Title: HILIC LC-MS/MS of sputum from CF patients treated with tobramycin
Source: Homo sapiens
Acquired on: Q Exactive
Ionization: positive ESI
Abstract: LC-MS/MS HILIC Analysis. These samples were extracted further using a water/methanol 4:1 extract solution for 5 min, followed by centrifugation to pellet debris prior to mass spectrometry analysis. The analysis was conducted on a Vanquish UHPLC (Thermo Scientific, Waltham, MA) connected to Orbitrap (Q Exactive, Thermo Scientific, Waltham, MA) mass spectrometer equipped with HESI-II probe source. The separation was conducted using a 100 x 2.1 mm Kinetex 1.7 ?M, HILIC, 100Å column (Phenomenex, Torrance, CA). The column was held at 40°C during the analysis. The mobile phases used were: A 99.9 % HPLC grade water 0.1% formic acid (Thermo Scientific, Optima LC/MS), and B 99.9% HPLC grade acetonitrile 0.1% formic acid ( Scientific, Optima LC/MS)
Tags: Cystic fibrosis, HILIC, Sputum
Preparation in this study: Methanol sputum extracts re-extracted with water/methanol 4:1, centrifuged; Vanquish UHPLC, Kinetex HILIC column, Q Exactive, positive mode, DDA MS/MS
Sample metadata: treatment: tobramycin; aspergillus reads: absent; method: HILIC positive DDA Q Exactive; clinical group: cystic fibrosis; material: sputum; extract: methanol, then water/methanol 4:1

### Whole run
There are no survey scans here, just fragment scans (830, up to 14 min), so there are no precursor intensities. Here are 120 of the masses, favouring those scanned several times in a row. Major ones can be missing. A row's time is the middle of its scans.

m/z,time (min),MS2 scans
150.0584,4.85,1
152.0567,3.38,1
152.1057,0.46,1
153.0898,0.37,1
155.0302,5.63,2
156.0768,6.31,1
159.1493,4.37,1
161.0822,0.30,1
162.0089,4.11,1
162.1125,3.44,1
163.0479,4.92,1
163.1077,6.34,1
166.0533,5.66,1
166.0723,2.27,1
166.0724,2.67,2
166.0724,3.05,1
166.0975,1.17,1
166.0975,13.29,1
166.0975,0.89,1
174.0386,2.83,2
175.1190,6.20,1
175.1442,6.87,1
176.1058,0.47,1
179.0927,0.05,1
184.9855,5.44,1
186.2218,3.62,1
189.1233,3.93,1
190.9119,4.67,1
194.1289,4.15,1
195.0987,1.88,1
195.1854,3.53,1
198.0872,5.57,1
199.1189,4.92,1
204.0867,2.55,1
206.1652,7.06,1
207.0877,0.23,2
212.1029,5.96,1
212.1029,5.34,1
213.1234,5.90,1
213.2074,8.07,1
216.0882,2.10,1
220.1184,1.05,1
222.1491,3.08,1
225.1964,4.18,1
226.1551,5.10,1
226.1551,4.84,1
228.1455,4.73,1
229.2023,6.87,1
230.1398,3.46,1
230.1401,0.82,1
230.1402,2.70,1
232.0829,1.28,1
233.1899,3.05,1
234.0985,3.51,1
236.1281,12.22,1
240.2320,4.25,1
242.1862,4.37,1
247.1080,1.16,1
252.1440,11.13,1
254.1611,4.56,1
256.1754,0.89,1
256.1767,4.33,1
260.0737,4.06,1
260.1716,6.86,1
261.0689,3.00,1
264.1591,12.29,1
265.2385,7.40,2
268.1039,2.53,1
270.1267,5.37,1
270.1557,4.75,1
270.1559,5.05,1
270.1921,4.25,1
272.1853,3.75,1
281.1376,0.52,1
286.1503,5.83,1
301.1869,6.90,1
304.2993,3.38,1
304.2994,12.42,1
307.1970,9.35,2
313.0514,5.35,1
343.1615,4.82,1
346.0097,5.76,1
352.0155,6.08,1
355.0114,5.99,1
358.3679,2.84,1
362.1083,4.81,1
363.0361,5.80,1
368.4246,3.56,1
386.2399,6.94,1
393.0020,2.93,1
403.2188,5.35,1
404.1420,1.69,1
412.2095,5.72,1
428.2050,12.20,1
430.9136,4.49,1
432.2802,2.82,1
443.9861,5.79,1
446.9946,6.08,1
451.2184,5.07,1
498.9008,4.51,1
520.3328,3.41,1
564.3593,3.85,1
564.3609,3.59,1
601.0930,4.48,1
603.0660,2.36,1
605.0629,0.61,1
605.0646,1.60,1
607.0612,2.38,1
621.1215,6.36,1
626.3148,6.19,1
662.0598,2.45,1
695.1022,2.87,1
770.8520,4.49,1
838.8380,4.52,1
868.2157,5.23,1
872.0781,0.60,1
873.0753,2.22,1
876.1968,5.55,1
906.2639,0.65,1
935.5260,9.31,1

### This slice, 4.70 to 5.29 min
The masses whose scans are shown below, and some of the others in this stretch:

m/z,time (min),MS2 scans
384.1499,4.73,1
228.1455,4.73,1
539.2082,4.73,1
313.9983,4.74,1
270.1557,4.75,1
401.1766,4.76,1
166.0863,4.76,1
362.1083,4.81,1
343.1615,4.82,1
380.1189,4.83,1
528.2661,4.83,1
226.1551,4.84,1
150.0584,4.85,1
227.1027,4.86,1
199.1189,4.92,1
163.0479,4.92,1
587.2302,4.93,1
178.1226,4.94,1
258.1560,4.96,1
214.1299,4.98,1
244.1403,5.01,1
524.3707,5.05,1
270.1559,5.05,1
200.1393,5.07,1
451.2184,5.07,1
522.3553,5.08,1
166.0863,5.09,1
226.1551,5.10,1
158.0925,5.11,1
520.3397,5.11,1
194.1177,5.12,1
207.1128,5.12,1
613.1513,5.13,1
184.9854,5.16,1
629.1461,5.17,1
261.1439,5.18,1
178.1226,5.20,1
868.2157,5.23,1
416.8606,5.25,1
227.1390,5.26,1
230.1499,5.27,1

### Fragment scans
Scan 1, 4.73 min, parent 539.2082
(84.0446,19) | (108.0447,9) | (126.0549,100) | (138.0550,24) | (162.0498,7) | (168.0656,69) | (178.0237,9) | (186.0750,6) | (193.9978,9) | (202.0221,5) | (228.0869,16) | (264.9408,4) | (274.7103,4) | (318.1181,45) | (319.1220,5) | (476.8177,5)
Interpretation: Likely formula C21H34N2O14 ([M+H]+, ion C21H35N2O14+). Confidence 0.98. Likely class: Organooxygen compounds.
Assigned peaks: 84.0446: C4H6NO+ | 108.0447: C6H6NO+ | 126.0549: C6H8NO2+ | 138.0550: C7H8NO2+ | 168.0656: C8H10NO3+ | 228.0869: C10H14NO5+ | 318.1181: C13H20NO8+
Ranked candidates for C21H34N2O14 [M+H]+: (DAG)(NAM)-None, CC(=O)NC1C(OC2C(CO)OC(O)C(NC(C)=O)C2OC(C)C(=O)O)OC(COC(C)=O)C(O)C1O 0.12 | CC(=O)NC1C(O)OC(CO)C(OC2OC(COC(C)=O)C(O)C(OC(C)C(=O)O)C2NC(C)=O)C1O (in silico) 0.08 | (NAG)(DAM)-None, CC(=O)NC1C(OC2C(COC(C)=O)OC(O)C(NC(C)=O)C2OC(C)C(=O)O)OC(CO)C(O)C1O 0.05 | other 0.75

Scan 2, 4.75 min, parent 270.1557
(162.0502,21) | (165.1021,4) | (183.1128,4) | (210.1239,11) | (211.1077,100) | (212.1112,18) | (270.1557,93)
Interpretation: Tentative composition C11H20N5O3+. Confidence 0.63.
Assigned peaks: 165.1021: C9H13N2O+ | 183.1128: C9H15N2O2+ | 210.1239: C10H16N3O2+ | 211.1077: C10H15N2O3+ | 270.1557: C11H20N5O3+ (precursor)
Ranked candidates for C11H19N5O3 [M+H]+: N=C(N)NCCCC1NC(=O)C2CC(O)CN2C1=O (in silico) 0.06 | CC(=O)CC1NC(=O)C(CCCN=C(N)N)NC1=O 0.05 | other 0.89

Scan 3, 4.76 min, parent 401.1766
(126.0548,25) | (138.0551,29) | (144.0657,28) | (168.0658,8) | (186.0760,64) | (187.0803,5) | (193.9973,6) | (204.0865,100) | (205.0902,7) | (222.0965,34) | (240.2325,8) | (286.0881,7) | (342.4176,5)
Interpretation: [M+NH4]+ of C14H25NO11; probably Glycan Lacto-N-biose, CC(=O)NC1C(O)OC(CO)C(O)C1OC1OC(CO)C(O)C(O)C1O or a near isomer. Confidence 0.88. Likely class: Organooxygen compounds.
Assigned peaks: 126.0548: C6H8NO2+ | 138.0551: C7H8NO2+ | 144.0657: C6H10NO3+ | 168.0658: C8H10NO3+ | 186.0760: C8H12NO4+ | 204.0865: C8H14NO5+ | 222.0965: C8H16NO6+
Ranked candidates for C14H25NO11 [M+NH4]+: Glycan Lacto-N-biose, CC(=O)NC1C(O)OC(CO)C(O)C1OC1OC(CO)C(O)C(O)C1O 0.47 | Gal.beta.1-4GlcNAc, CC(=O)NC1C(O)OC(CO)C(OC2OC(CO)C(O)C(O)C2O)C1O 0.07 | CC(=O)NC(C=O)C(OC1OC(CO)C(O)C(O)C1O)C(O)C(O)CO 0.07 | CC(=O)NC1C(O)C(CO)OC(OC2(CO)OC(CO)C(O)C2O)C1O 0.05 | beta-GalNAc-(1->4)-Gal, CC(=O)NC1C(OC2C(CO)OC(O)C(O)C2O)OC(CO)C(O)C1O 0.05 | other 0.29

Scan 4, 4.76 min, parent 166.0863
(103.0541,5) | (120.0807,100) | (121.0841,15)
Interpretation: C9H11NO2, seen as [M+H]+; assigned to Phenylalanine, NC(Cc1ccccc1)C(=O)O. Confidence 0.92. Likely class: Carboxylic acids and derivatives.
Assigned peaks: 103.0541: C8H7+ | 120.0807: C8H10N+ phenylalanine immonium
Ranked candidates for C9H11NO2 [M+H]+: Phenylalanine, NC(Cc1ccccc1)C(=O)O 0.92 | other 0.08

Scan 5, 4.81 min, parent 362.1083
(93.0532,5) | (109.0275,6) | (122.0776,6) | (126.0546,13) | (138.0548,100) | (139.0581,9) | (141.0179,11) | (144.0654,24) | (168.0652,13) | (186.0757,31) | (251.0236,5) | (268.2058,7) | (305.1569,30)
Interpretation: [M+H-H2O]+ of C14H21NO11; best candidate, uncertain: CC(=O)NC1C(O)OC(CO)C(O)C1OC1OC(C(=O)O)=CC(O)C1O. Confidence 0.57. Likely class: Organooxygen compounds.
Assigned peaks: 109.0275: C6H5O2+ | 126.0546: C6H8NO2+ | 138.0548: C7H8NO2+ | 141.0179: C6H5O4+ | 144.0654: C6H10NO3+ | 168.0652: C8H10NO3+ | 186.0757: C8H12NO4+
Ranked candidates for C14H21NO11 [M+H-H2O]+: CC(=O)NC1C(O)OC(CO)C(O)C1OC1OC(C(=O)O)=CC(O)C1O 0.57 | CC(=O)NC1C(O)OC(CO)C(OC2OC(C(=O)O)=CC(O)C2O)C1O 0.09 | CC(=O)NC(C=O)C(OC1OC(C(=O)O)=CC(O)C1O)C(O)C(O)CO 0.07 | CC(=O)NC1C(OCC(O)C2OC(=O)C(O)=C2O)OC(CO)C(O)C1O 0.06 | other 0.21

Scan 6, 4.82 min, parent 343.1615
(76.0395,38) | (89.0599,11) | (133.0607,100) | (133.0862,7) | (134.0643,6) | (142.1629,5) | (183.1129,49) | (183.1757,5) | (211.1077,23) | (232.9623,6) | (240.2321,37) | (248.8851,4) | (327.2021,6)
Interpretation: Tentative composition C14H23N4O6+. This spectrum alone may not be enough to confirm it. Confidence 0.57.
Assigned peaks: 76.0395: C2H6NO2+ | 89.0599: C4H9O2+ | 133.0607: C4H9N2O3+ | 133.0862: C6H13O3+ | 183.1129: C9H15N2O2+ | 211.1077: C10H15N2O3+

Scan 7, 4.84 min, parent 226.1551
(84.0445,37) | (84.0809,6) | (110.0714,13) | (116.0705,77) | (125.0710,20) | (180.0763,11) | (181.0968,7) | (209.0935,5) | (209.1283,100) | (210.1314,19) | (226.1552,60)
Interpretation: Ion formula C11H20N3O2+; adduct and structure open. Confidence 0.95.
Assigned peaks: 84.0445: C4H6NO+ | 84.0809: C5H10N+ | 110.0714: C5H8N3+ | 116.0705: C5H10NO2+ | 125.0710: C6H9N2O+ | 181.0968: C9H13N2O2+ | 209.1283: C11H17N2O2+ | 226.1552: C11H20N3O2+ (precursor)

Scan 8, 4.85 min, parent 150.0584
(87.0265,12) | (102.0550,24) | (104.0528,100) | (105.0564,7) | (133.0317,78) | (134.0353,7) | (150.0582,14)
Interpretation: C5H11NO2S, seen as [M+H]+; assigned to Methionine, CSCCC(N)C(=O)O. Confidence 0.91. Likely class: Carboxylic acids and derivatives.
Assigned peaks: 87.0265: C4H7S+ | 102.0550: C4H8NO2+ | 104.0528: C4H10NS+ | 133.0317: C5H9O2S+ | 150.0582: C5H12NO2S+ (precursor)
Ranked candidates for C5H11NO2S [M+H]+: Methionine, CSCCC(N)C(=O)O 0.91 | other 0.09

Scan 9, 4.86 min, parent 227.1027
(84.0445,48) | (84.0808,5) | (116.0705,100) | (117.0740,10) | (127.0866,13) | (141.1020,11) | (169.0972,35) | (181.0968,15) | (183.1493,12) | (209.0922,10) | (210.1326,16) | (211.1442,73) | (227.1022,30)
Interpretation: Tentatively PyroGlu-Pro, O=C1CCC(C(=O)N2CCCC2C(=O)O)N1 or a related isomer (C10H14N2O4, [M+H]+). Confidence 0.53. Likely class: Carboxylic acids and derivatives.
Assigned peaks: 84.0445: C4H6NO+ | 84.0808: C5H10N+ | 116.0705: C5H10NO2+ | 127.0866: C6H11N2O+ | 141.1020: C7H13N2O+ | 169.0972: C8H13N2O2+ | 181.0968: C9H13N2O2+ | 209.0922: C10H13N2O3+ | 227.1022: C10H15N2O4+ (precursor)
Ranked candidates for C10H14N2O4 [M+H]+: PyroGlu-Pro, O=C1CCC(C(=O)N2CCCC2C(=O)O)N1 0.09 | CC1=NC(C(=O)N2CCCC2C(=O)O)CO1 0.04 | other 0.87

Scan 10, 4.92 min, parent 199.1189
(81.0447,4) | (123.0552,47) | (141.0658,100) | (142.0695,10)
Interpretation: Likely formula C8H11N3O2 ([M+NH4]+, ion C8H15N4O2+). Confidence 0.77.
Assigned peaks: 81.0447: C4H5N2+ | 123.0552: C6H7N2O+ | 141.0658: C6H9N2O2+
Ranked candidates for C8H11N3O2 [M+NH4]+: CC(=O)NC(=O)c1cc(C)n(C)n1 (in silico) 0.20 | other 0.80

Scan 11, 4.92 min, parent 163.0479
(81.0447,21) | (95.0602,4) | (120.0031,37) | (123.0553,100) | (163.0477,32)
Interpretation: Small ions: 123.0553 C6H7N2O+, 81.0447 C4H5N2+.

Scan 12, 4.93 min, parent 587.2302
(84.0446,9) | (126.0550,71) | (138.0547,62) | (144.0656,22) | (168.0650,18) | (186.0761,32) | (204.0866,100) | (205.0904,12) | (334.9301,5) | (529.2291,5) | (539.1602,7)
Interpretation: Likely formula C22H38N2O16 ([M+H]+, ion C22H39N2O16+). Confidence 0.98. Likely class: Organooxygen compounds.
Assigned peaks: 84.0446: C4H6NO+ | 126.0550: C6H8NO2+ | 138.0547: C7H8NO2+ | 144.0656: C6H10NO3+ | 168.0650: C8H10NO3+ | 186.0761: C8H12NO4+ | 204.0866: C8H14NO5+
Ranked candidates for C22H38N2O16 [M+H]+: beta-Gal-(1->3)-[beta-GlcNAc-(1->6)]-GalNAc, CC(=O)NC1C(OCC2OC(O)C(NC(C)=O)C(OC3OC(CO)C(O)C(O)C3O)C2O)OC(CO)C(O)C1O 0.22 | other 0.78

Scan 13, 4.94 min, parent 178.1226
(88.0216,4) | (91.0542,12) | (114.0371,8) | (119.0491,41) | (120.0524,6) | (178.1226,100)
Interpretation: Ion formula C11H16NO+; adduct and structure open. Confidence 1.00.
Assigned peaks: 91.0542: C7H7+ | 119.0491: C8H7O+ | 178.1226: C11H16NO+ (precursor)

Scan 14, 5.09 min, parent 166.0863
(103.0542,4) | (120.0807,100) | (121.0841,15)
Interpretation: [M+H]+, C9H11NO2, NC(Cc1ccccc1)C(=O)O, Phenylalanine [level 2] No standard was run, so an isomer is possible. (Organic acids and derivatives / Carboxylic acids and derivatives).
Assigned peaks: 103.0542: C8H7+ | 120.0807: C8H10N+

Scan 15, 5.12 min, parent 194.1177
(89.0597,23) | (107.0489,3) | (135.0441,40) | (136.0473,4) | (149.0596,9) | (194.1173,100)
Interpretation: Ion formula C11H16NO2+; adduct and structure open. Confidence 1.00.
Assigned peaks: 107.0489: C7H7O+ | 135.0441: C8H7O2+ | 149.0596: C9H9O2+ | 194.1173: C11H16NO2+ (precursor)

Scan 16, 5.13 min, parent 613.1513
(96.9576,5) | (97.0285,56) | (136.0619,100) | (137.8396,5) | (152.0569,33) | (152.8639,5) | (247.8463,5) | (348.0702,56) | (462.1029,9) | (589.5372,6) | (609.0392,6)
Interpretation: Likely formula C20H25N10O11P ([M+H]+, ion C20H26N10O11P+). Confidence 0.96. Likely class: Purine nucleotides.
Assigned peaks: 97.0285: C5H5O2+ | 136.0619: C5H6N5+ | 152.0569: C5H6N5O+
Ranked candidates for C20H25N10O11P [M+H]+: Nc1nc2c(ncn2C2OC(CO)C(OP(=O)(O)OCC3OC(n4cnc5c(N)ncnc54)C(O)C3O)C2O)c(=O)[nH]1 0.14 | Nc1nc2c(ncn2C2OC(CO)C(O)C2OP(=O)(O)OCC2OC(n3cnc4c(N)ncnc43)C(O)C2O)c(=O)[nH]1 0.10 | Nc1nc2c(ncn2C2OC(COP(=O)(O)OC3C(CO)OC(n4cnc5c(N)ncnc54)C3O)C(O)C2O)c(=O)[nH]1 0.08 | other 0.68

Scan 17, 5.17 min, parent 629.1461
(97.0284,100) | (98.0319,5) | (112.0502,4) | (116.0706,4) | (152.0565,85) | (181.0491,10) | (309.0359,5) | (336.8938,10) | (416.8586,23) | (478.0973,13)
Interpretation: Likely formula C20H25N10O12P ([M+H]+, ion C20H26N10O12P+). Confidence 0.92. Likely class: Purine nucleotides.
Assigned peaks: 97.0284: C5H5O2+ | 112.0502: C4H6N3O+ | 116.0706: C5H10NO2+ | 152.0565: C5H6N5O+
Ranked candidates for C20H25N10O12P [M+H]+: Nc1nc2c(ncn2C2OC(COP(=O)(O)OC3C(CO)OC(n4cnc5c(=O)[nH]c(N)nc54)C3O)C(O)C2O)c(=O)[nH]1 0.26 | Nc1nc2c(ncn2C2OC(COP(=O)(O)OC3C(O)C(CO)OC3n3cnc4c(=O)[nH]c(N)nc43)C(O)C2O)c(=O)[nH]1 0.15 | Nc1nc2c(ncn2C2OC(COP(=O)(O)OCC3OC(n4cnc5c(=O)[nH]c(N)nc54)C(O)C3O)C(O)C2O)c(=O)[nH]1 0.09 | other 0.50

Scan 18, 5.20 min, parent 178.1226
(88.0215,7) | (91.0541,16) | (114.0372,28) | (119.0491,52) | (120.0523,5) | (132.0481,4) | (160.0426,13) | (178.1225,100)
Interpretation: Ion formula C11H16NO+; adduct and structure open. This scan alone may not settle the call. Confidence 0.98.
Assigned peaks: 91.0541: C7H7+ | 119.0491: C8H7O+ | 178.1225: C11H16NO+ (precursor)

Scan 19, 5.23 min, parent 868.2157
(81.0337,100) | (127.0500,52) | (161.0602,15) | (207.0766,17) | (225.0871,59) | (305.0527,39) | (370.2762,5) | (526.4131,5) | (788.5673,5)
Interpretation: Small ions: 127.0500 C5H7N2O2+, 81.0337 C5H5O+.

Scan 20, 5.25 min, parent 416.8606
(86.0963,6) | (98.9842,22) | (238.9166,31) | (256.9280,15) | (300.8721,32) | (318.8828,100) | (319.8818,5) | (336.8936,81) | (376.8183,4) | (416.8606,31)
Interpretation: Likely inorganic or metal-containing ion. Confidence 0.80.

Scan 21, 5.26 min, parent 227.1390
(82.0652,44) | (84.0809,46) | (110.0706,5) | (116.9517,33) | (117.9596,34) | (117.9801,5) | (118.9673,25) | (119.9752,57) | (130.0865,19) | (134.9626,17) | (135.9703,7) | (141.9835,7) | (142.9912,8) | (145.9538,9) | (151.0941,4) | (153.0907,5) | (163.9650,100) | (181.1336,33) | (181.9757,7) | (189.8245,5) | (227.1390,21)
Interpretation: Ion formula C11H19N2O3+; adduct and structure open. This ion alone may not settle the call. Much of the strong signal is not assigned to this ion.

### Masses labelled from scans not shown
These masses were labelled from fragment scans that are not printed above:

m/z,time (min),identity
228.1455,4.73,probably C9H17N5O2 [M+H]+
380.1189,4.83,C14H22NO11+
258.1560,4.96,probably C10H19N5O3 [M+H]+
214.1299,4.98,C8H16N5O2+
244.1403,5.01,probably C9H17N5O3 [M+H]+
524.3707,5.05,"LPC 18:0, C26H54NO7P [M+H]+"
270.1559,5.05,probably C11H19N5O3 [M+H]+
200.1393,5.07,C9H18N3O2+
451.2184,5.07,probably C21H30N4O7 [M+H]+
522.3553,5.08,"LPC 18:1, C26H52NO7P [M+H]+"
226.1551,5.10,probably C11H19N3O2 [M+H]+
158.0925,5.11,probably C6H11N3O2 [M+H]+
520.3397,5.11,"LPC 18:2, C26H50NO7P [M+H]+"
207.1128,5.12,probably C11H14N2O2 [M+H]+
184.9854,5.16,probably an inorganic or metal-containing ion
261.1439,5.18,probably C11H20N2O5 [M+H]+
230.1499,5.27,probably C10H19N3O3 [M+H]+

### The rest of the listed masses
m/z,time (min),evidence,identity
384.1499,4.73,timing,probably [M+H]+ of the molecule that gives 401.1766 (likely Glycan Lacto-N-biose or an isomer)
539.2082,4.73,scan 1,probably C21H34N2O14 [M+H]+
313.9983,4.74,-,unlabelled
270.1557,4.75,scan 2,tentatively C11H20N5O3+
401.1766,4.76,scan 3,"likely Glycan Lacto-N-biose or an isomer, C14H25NO11 [M+NH4]+"
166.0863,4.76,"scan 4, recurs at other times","Phenylalanine, C9H11NO2 [M+H]+ (perhaps background, or a peak's tail)"
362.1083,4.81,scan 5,"tentatively CC(=O)NC1C(O)OC(CO)C(O)C1OC1OC(C(=O)O)=CC(O)C1O, C14H21NO11 [M+H-H2O]+"
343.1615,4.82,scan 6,tentatively C14H23N4O6+
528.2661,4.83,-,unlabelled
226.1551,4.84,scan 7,C11H20N3O2+
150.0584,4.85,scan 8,"Methionine, C5H11NO2S [M+H]+"
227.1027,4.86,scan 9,"tentatively PyroGlu-Pro or an isomer, C10H14N2O4 [M+H]+"
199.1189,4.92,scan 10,probably C8H11N3O2 [M+NH4]+
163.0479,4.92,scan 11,unlabelled
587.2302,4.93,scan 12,probably C22H38N2O16 [M+H]+
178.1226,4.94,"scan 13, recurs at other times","C11H16NO+ (perhaps background, or a peak's tail)"
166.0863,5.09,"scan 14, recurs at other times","putatively Phenylalanine, C9H11NO2 [M+H]+ (perhaps background, or a peak's tail)"
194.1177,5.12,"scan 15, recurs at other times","C11H16NO2+ (perhaps background, or a peak's tail)"
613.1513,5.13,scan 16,probably C20H25N10O11P [M+H]+
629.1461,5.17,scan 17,probably C20H25N10O12P [M+H]+
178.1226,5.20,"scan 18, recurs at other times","probably C11H16NO+ (perhaps background, or a peak's tail)"
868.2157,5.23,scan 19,unlabelled
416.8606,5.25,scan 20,probably an inorganic or metal-containing ion
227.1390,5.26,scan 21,probably C11H19N2O3+ (the spectrum may be mixed)

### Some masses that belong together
- At 4.76 min, 2 masses probably come from one molecule, likely Glycan Lacto-N-biose or an isomer (C14H25NO11): 401.1766 [M+NH4]+ and 384.1499 [M+H]+.